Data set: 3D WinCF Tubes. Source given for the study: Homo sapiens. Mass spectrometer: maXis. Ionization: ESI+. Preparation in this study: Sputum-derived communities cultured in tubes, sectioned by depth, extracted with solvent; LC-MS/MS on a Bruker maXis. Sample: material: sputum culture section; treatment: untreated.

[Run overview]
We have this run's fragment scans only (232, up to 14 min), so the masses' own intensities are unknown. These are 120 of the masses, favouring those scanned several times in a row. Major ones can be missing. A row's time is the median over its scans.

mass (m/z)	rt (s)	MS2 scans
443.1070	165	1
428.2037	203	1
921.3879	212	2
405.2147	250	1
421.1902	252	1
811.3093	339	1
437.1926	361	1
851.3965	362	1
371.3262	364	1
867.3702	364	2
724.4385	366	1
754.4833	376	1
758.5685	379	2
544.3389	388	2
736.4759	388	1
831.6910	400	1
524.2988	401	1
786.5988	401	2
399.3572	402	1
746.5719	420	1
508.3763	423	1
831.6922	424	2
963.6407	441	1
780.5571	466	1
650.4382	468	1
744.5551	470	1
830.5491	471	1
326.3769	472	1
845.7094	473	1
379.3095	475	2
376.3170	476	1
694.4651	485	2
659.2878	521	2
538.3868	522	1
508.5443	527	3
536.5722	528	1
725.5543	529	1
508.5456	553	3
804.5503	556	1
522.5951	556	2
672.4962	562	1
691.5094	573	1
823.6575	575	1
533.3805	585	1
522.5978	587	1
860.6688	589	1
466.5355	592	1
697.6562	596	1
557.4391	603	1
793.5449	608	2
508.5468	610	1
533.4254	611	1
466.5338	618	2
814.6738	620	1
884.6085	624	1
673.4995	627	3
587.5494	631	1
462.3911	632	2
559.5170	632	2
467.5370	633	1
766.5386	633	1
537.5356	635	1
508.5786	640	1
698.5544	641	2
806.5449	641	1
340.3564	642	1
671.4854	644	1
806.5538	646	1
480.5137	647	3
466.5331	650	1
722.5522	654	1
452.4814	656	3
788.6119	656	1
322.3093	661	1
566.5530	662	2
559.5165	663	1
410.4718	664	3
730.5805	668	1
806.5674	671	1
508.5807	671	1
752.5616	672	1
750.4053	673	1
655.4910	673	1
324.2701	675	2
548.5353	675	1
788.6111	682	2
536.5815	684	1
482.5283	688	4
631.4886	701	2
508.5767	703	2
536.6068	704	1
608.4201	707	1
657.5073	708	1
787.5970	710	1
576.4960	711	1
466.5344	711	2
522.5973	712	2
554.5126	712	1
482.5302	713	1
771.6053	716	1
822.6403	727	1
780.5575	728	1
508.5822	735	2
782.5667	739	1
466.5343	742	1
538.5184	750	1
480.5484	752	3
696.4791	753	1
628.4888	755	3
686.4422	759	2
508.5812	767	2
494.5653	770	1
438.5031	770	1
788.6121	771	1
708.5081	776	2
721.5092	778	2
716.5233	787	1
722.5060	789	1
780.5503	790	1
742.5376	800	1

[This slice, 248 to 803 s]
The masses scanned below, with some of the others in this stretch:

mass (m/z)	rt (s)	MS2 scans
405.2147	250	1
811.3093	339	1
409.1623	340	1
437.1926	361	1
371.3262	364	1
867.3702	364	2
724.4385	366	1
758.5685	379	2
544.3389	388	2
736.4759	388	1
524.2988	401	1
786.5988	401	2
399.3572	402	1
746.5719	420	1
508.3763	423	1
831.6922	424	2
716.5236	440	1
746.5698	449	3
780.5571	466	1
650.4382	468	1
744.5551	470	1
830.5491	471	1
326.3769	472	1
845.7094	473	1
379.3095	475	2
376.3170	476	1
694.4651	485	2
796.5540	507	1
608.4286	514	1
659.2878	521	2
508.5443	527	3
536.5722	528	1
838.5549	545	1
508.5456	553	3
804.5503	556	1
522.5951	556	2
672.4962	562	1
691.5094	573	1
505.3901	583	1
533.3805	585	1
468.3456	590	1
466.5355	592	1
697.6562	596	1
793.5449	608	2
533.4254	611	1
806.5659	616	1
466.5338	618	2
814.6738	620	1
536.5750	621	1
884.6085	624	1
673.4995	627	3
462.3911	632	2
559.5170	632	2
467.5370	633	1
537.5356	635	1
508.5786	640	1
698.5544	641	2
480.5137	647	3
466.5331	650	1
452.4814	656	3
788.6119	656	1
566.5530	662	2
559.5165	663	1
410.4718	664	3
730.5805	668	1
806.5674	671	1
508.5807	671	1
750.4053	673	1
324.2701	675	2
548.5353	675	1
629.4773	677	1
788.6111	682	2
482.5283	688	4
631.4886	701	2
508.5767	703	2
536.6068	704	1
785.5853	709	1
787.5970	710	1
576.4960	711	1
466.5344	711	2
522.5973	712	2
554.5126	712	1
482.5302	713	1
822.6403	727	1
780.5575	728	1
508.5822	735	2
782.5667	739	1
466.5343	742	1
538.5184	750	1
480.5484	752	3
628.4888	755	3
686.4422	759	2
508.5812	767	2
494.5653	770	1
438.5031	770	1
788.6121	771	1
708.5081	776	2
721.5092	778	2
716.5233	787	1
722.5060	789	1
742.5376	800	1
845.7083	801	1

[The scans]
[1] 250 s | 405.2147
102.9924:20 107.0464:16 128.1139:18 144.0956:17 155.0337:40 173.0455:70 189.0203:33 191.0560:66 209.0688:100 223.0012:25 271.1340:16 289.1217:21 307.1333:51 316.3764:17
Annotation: No confident match or formula.

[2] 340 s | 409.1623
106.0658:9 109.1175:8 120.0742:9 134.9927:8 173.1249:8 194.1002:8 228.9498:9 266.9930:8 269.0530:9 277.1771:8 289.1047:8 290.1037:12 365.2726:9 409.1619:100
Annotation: Tentative composition C22H26NaO6+. A better scan would help confirm this.

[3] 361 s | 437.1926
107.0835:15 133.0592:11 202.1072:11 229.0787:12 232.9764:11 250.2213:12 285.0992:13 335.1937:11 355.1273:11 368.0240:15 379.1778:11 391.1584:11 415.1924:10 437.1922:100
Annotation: Tentative composition C24H30NaO6+. A better scan would help confirm this. Some main peaks are unassigned, so the spectrum may be mixed.

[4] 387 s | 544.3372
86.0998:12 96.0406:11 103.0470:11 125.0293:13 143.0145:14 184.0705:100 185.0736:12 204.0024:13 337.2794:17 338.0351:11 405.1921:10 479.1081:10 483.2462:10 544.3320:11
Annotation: Tentative composition C28H51NO7P+.

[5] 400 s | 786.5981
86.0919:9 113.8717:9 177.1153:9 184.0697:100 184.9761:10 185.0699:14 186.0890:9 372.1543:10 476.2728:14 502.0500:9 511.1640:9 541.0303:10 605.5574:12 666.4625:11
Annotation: The ion is C44H85NO8P+.

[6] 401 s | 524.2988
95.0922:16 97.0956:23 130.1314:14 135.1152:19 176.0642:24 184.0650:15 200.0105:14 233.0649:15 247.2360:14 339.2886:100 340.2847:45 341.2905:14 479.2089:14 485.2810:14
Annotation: A weak lead: LPS 18:1, C24H46NO9P, [M+H]+.

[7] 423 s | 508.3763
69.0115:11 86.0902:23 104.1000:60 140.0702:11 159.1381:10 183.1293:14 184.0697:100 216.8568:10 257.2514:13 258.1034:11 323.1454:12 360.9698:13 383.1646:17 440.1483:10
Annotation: Tentative composition C26H55NO6P+. Some main peaks are unassigned, so the spectrum may be mixed.

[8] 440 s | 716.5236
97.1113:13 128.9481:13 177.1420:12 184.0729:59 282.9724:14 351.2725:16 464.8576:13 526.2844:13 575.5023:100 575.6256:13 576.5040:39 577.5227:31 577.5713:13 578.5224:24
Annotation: The ion is C39H75NO8P+.

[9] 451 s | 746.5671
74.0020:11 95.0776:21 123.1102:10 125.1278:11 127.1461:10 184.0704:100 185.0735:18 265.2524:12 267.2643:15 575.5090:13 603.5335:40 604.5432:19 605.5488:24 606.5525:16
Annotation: Tentative composition C41H81NO8P+.

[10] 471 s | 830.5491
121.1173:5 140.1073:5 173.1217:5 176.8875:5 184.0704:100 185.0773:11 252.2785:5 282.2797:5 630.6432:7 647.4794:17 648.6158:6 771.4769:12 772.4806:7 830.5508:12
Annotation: Tentative composition C44H81NO11P+. A better scan would help confirm this.

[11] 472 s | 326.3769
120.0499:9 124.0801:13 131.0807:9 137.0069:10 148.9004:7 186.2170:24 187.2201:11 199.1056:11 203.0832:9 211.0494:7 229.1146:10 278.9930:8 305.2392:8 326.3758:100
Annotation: Tentative composition C22H48N+.

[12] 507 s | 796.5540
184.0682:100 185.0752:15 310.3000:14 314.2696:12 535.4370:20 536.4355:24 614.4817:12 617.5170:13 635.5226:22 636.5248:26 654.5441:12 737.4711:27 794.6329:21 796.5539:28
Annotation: Tentative composition C44H79NO9P+. A better scan would help confirm this.

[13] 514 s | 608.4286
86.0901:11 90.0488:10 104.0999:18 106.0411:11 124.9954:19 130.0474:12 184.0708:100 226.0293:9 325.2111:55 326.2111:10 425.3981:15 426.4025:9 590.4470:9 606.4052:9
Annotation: Likely the lipid PC 23:0 (C31H62NO8P, [M+H]+). Confidence 0.74.
Fragment ions:
  425.3981 = C27H53O3+
  326.2111 = C21H28NO2+
  325.2111 = C15H34O5P+

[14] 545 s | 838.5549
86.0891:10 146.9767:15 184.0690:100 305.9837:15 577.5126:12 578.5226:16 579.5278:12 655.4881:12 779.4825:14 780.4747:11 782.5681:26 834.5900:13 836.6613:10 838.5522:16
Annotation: Tentative composition C46H81NO10P+. A better scan would help confirm this.

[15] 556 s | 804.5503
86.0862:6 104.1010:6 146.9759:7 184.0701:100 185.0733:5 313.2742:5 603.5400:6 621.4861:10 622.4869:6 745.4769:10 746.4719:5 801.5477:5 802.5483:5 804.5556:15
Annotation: Tentative composition C46H79NO8P+.

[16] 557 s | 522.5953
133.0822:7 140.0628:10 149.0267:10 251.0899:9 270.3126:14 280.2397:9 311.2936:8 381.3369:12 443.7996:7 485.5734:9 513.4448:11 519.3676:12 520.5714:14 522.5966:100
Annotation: Tentative composition C36H76N+. A better scan would help confirm this.

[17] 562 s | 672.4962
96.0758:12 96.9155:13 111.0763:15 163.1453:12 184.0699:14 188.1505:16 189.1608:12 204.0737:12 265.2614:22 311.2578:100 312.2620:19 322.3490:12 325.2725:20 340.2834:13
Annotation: Tentative composition C37H71NO7P+. A better scan would help confirm this.

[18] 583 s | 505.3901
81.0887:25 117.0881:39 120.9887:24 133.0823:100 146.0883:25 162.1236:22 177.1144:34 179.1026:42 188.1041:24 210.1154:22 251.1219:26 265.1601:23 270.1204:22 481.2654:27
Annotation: Tentative composition C31H53O5+. A better scan would help confirm this. Some main peaks are unassigned, so the spectrum may be mixed.

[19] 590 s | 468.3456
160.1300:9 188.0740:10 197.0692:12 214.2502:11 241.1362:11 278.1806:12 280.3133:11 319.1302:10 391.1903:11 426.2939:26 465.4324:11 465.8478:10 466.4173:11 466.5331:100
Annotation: Tentative composition C28H47NNaO3+. This ion alone may not settle the call. Some main peaks are unassigned, so the spectrum may be mixed.

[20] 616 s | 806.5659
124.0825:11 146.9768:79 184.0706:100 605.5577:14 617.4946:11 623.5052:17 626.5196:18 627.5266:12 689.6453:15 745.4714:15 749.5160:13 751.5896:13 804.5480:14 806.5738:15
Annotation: Tentative composition C46H81NO8P+.

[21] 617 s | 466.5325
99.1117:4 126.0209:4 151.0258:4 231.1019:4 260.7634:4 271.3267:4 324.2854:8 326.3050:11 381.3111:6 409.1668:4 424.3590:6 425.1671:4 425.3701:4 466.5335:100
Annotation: Tentative composition C32H68N+. A better scan would help confirm this.

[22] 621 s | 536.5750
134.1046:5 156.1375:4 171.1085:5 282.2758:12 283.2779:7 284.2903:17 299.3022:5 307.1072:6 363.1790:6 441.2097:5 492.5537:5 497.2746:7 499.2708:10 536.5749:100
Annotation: Tentative composition C36H74NO+. A better scan would help confirm this.

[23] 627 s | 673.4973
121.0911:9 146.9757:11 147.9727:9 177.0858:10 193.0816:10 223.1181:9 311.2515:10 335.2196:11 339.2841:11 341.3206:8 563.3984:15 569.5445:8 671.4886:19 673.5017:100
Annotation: Tentative composition C39H70NaO7+. This ion alone may not settle the call.

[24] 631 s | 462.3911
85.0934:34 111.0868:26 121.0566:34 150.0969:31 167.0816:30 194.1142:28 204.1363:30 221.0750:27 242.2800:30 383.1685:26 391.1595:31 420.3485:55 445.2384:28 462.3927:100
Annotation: The ion is C27H53NNaO3+. This ion alone may not settle the call. Some main peaks are unassigned, so the spectrum may be mixed.

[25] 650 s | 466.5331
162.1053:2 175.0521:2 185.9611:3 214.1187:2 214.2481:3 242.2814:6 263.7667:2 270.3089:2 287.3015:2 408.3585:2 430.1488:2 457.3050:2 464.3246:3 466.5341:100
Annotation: Tentative composition C32H68N+.

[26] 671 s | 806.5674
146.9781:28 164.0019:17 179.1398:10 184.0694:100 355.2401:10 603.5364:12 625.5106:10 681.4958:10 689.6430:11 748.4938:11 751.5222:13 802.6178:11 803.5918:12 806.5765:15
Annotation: Tentative composition C46H81NO8P+.

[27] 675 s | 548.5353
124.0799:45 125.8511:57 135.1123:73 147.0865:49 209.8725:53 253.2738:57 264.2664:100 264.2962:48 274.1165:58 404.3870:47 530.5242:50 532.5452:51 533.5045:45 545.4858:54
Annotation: Tentative composition C36H70NO2+. A better scan would help confirm this. Some main peaks are unassigned, so the spectrum may be mixed.

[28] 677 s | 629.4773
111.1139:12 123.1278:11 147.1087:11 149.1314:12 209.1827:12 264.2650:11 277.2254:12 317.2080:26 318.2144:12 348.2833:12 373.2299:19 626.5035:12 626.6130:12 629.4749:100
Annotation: Tentative composition C37H66NaO6+. This ion alone may not settle the call.

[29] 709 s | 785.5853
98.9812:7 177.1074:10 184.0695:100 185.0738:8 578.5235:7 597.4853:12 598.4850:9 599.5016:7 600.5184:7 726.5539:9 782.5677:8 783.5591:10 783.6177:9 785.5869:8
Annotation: Tentative composition C43H82N2O8P+. A better scan would help confirm this.

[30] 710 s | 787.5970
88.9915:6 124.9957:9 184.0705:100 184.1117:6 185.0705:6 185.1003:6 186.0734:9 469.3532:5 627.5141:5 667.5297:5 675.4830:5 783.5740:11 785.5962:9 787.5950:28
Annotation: Tentative composition C43H84N2O8P+.

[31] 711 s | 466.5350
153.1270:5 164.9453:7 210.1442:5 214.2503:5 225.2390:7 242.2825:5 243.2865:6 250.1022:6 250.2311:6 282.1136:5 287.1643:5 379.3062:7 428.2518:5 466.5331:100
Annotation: Tentative composition C32H68N+. A better scan would help confirm this.

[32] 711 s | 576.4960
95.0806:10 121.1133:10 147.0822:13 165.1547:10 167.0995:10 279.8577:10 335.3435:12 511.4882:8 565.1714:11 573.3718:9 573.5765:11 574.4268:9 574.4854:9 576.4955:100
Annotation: The ion is C34H67NNaO4+. This ion alone may not settle the call.

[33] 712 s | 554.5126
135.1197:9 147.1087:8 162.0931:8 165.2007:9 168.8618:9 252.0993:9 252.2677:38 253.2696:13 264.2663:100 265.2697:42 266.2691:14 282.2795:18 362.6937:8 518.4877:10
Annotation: Likely the lipid Cer 34:1;O3 (C34H67NO4, [M+H]+). Confidence 0.74.
Fragment ions:
  518.4877 = C34H64NO2+ (loss of 2 H2O)
  282.2795 = C18H36NO+
  264.2663 = C18H34N+
  252.2677 = C17H34N+

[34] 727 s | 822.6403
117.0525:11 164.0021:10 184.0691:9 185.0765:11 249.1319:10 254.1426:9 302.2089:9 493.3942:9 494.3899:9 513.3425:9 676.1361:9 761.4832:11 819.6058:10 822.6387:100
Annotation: Tentative composition C46H89NNaO9+. This ion alone may not settle the call.

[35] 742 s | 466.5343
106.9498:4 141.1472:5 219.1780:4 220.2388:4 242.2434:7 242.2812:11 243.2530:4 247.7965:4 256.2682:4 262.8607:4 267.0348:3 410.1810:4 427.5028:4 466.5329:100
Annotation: Tentative composition C32H68N+.

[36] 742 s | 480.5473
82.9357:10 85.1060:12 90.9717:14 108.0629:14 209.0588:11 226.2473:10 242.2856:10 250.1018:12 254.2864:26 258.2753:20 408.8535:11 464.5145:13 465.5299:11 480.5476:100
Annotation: Tentative composition C33H70N+. A better scan would help confirm this.

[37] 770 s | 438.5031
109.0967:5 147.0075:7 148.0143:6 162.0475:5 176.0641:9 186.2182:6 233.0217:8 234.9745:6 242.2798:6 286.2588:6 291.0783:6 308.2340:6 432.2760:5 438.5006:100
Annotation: Tentative composition C30H64N+. A better scan would help confirm this.

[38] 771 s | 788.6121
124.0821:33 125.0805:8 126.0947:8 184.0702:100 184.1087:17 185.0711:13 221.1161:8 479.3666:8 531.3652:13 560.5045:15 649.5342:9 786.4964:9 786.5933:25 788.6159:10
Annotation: Tentative composition C44H87NO8P+.

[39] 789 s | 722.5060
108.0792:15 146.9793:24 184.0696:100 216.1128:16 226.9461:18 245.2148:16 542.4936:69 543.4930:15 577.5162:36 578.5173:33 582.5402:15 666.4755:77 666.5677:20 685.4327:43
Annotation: Tentative composition C41H73NO7P+. A better scan would help confirm this.

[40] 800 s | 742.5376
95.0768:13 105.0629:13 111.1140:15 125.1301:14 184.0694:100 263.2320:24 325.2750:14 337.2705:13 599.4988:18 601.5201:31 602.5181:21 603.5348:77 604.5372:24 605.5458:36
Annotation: The ion is C41H77NO8P+.

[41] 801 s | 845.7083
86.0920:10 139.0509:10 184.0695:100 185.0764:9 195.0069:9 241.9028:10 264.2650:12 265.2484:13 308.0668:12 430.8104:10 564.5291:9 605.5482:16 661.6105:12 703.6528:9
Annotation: Tentative composition C48H98N2O7P+.

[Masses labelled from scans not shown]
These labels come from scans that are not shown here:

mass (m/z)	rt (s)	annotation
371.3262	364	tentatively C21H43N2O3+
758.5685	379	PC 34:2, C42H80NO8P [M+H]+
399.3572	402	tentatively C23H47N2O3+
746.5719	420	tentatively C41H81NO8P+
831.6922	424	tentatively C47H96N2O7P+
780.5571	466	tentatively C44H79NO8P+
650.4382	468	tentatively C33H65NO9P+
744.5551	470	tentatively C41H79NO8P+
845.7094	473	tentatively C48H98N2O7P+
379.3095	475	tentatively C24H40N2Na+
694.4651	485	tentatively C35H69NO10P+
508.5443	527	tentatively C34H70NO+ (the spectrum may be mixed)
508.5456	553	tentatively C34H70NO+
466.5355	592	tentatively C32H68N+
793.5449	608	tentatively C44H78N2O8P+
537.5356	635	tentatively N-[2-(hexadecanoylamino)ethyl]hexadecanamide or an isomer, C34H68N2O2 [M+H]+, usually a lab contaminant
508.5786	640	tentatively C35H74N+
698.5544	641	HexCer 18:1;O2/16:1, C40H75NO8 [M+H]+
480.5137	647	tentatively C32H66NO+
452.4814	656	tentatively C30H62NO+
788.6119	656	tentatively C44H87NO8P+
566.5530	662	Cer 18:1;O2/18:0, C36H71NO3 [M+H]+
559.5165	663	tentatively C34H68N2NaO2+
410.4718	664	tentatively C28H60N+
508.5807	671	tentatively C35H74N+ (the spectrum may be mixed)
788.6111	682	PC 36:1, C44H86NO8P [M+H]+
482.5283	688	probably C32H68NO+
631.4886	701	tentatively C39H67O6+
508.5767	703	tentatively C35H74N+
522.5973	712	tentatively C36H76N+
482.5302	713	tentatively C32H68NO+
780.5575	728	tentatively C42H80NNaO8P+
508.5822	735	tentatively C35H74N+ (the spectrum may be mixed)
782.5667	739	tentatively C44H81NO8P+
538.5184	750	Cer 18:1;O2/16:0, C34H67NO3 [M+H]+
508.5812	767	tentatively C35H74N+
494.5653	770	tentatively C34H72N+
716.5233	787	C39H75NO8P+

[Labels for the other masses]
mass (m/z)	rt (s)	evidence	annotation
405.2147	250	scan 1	unlabelled
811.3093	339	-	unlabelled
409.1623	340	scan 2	tentatively C22H26NaO6+
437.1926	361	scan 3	tentatively C24H30NaO6+ (the spectrum may be mixed)
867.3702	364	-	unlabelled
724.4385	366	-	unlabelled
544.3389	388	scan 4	tentatively C28H51NO7P+
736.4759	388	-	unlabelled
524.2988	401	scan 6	tentatively LPS 18:1, C24H46NO9P [M+H]+
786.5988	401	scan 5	probably C44H85NO8P+
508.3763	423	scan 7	tentatively C26H55NO6P+ (the spectrum may be mixed)
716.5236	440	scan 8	probably C39H75NO8P+
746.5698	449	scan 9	tentatively C41H81NO8P+
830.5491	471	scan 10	tentatively C44H81NO11P+
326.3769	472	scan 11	tentatively C22H48N+
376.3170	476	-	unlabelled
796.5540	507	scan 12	tentatively C44H79NO9P+
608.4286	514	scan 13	likely PC 23:0, C31H62NO8P [M+H]+
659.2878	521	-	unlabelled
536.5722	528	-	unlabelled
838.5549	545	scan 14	tentatively C46H81NO10P+
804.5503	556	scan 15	tentatively C46H79NO8P+
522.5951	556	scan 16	tentatively C36H76N+
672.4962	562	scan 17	tentatively C37H71NO7P+
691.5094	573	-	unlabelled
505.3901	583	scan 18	tentatively C31H53O5+ (the spectrum may be mixed)
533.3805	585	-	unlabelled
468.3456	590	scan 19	tentatively C28H47NNaO3+ (the spectrum may be mixed)
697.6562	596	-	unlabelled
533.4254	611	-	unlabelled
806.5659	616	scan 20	tentatively C46H81NO8P+
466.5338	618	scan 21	tentatively C32H68N+
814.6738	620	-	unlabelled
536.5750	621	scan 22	tentatively C36H74NO+
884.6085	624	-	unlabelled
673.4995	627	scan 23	tentatively C39H70NaO7+
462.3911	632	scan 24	probably C27H53NNaO3+ (the spectrum may be mixed)
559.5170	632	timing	probably [M+Na]+ of the molecule that gives 537.5356 (tentatively N-[2-(hexadecanoylamino)ethyl]hexadecanamide or an isomer), usually a lab contaminant
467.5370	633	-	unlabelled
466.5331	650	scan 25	tentatively C32H68N+
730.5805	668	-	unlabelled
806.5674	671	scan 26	tentatively C46H81NO8P+
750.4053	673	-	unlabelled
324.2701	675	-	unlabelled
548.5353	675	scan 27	tentatively C36H70NO2+ (the spectrum may be mixed)
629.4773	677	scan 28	tentatively C37H66NaO6+
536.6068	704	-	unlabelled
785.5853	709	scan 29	tentatively C43H82N2O8P+
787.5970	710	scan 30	tentatively C43H84N2O8P+
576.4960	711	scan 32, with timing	probably [M+Na]+ of the molecule that gives 554.5126 (likely Cer 34:1;O3)
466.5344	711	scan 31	tentatively C32H68N+
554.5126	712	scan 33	likely Cer 34:1;O3, C34H67NO4 [M+H]+
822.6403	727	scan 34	tentatively C46H89NNaO9+
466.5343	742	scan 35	tentatively C32H68N+
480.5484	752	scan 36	tentatively C33H70N+
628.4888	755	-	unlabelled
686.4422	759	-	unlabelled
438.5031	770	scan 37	tentatively C30H64N+
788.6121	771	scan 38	tentatively C44H87NO8P+
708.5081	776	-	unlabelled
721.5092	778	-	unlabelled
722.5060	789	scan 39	tentatively C41H73NO7P+
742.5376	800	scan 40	probably C41H77NO8P+
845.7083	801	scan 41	tentatively C48H98N2O7P+

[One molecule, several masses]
- At 635 s, 2 masses probably come from one molecule, tentatively N-[2-(hexadecanoylamino)ethyl]hexadecanamide or an isomer (C34H68N2O2), usually a lab contaminant: 537.5356 [M+H]+ and 559.5170 [M+Na]+.
- At 712 s, 2 masses probably come from one molecule, likely Cer 34:1;O3 (C34H67NO4): 554.5126 [M+H]+ and 576.4960 [M+Na]+.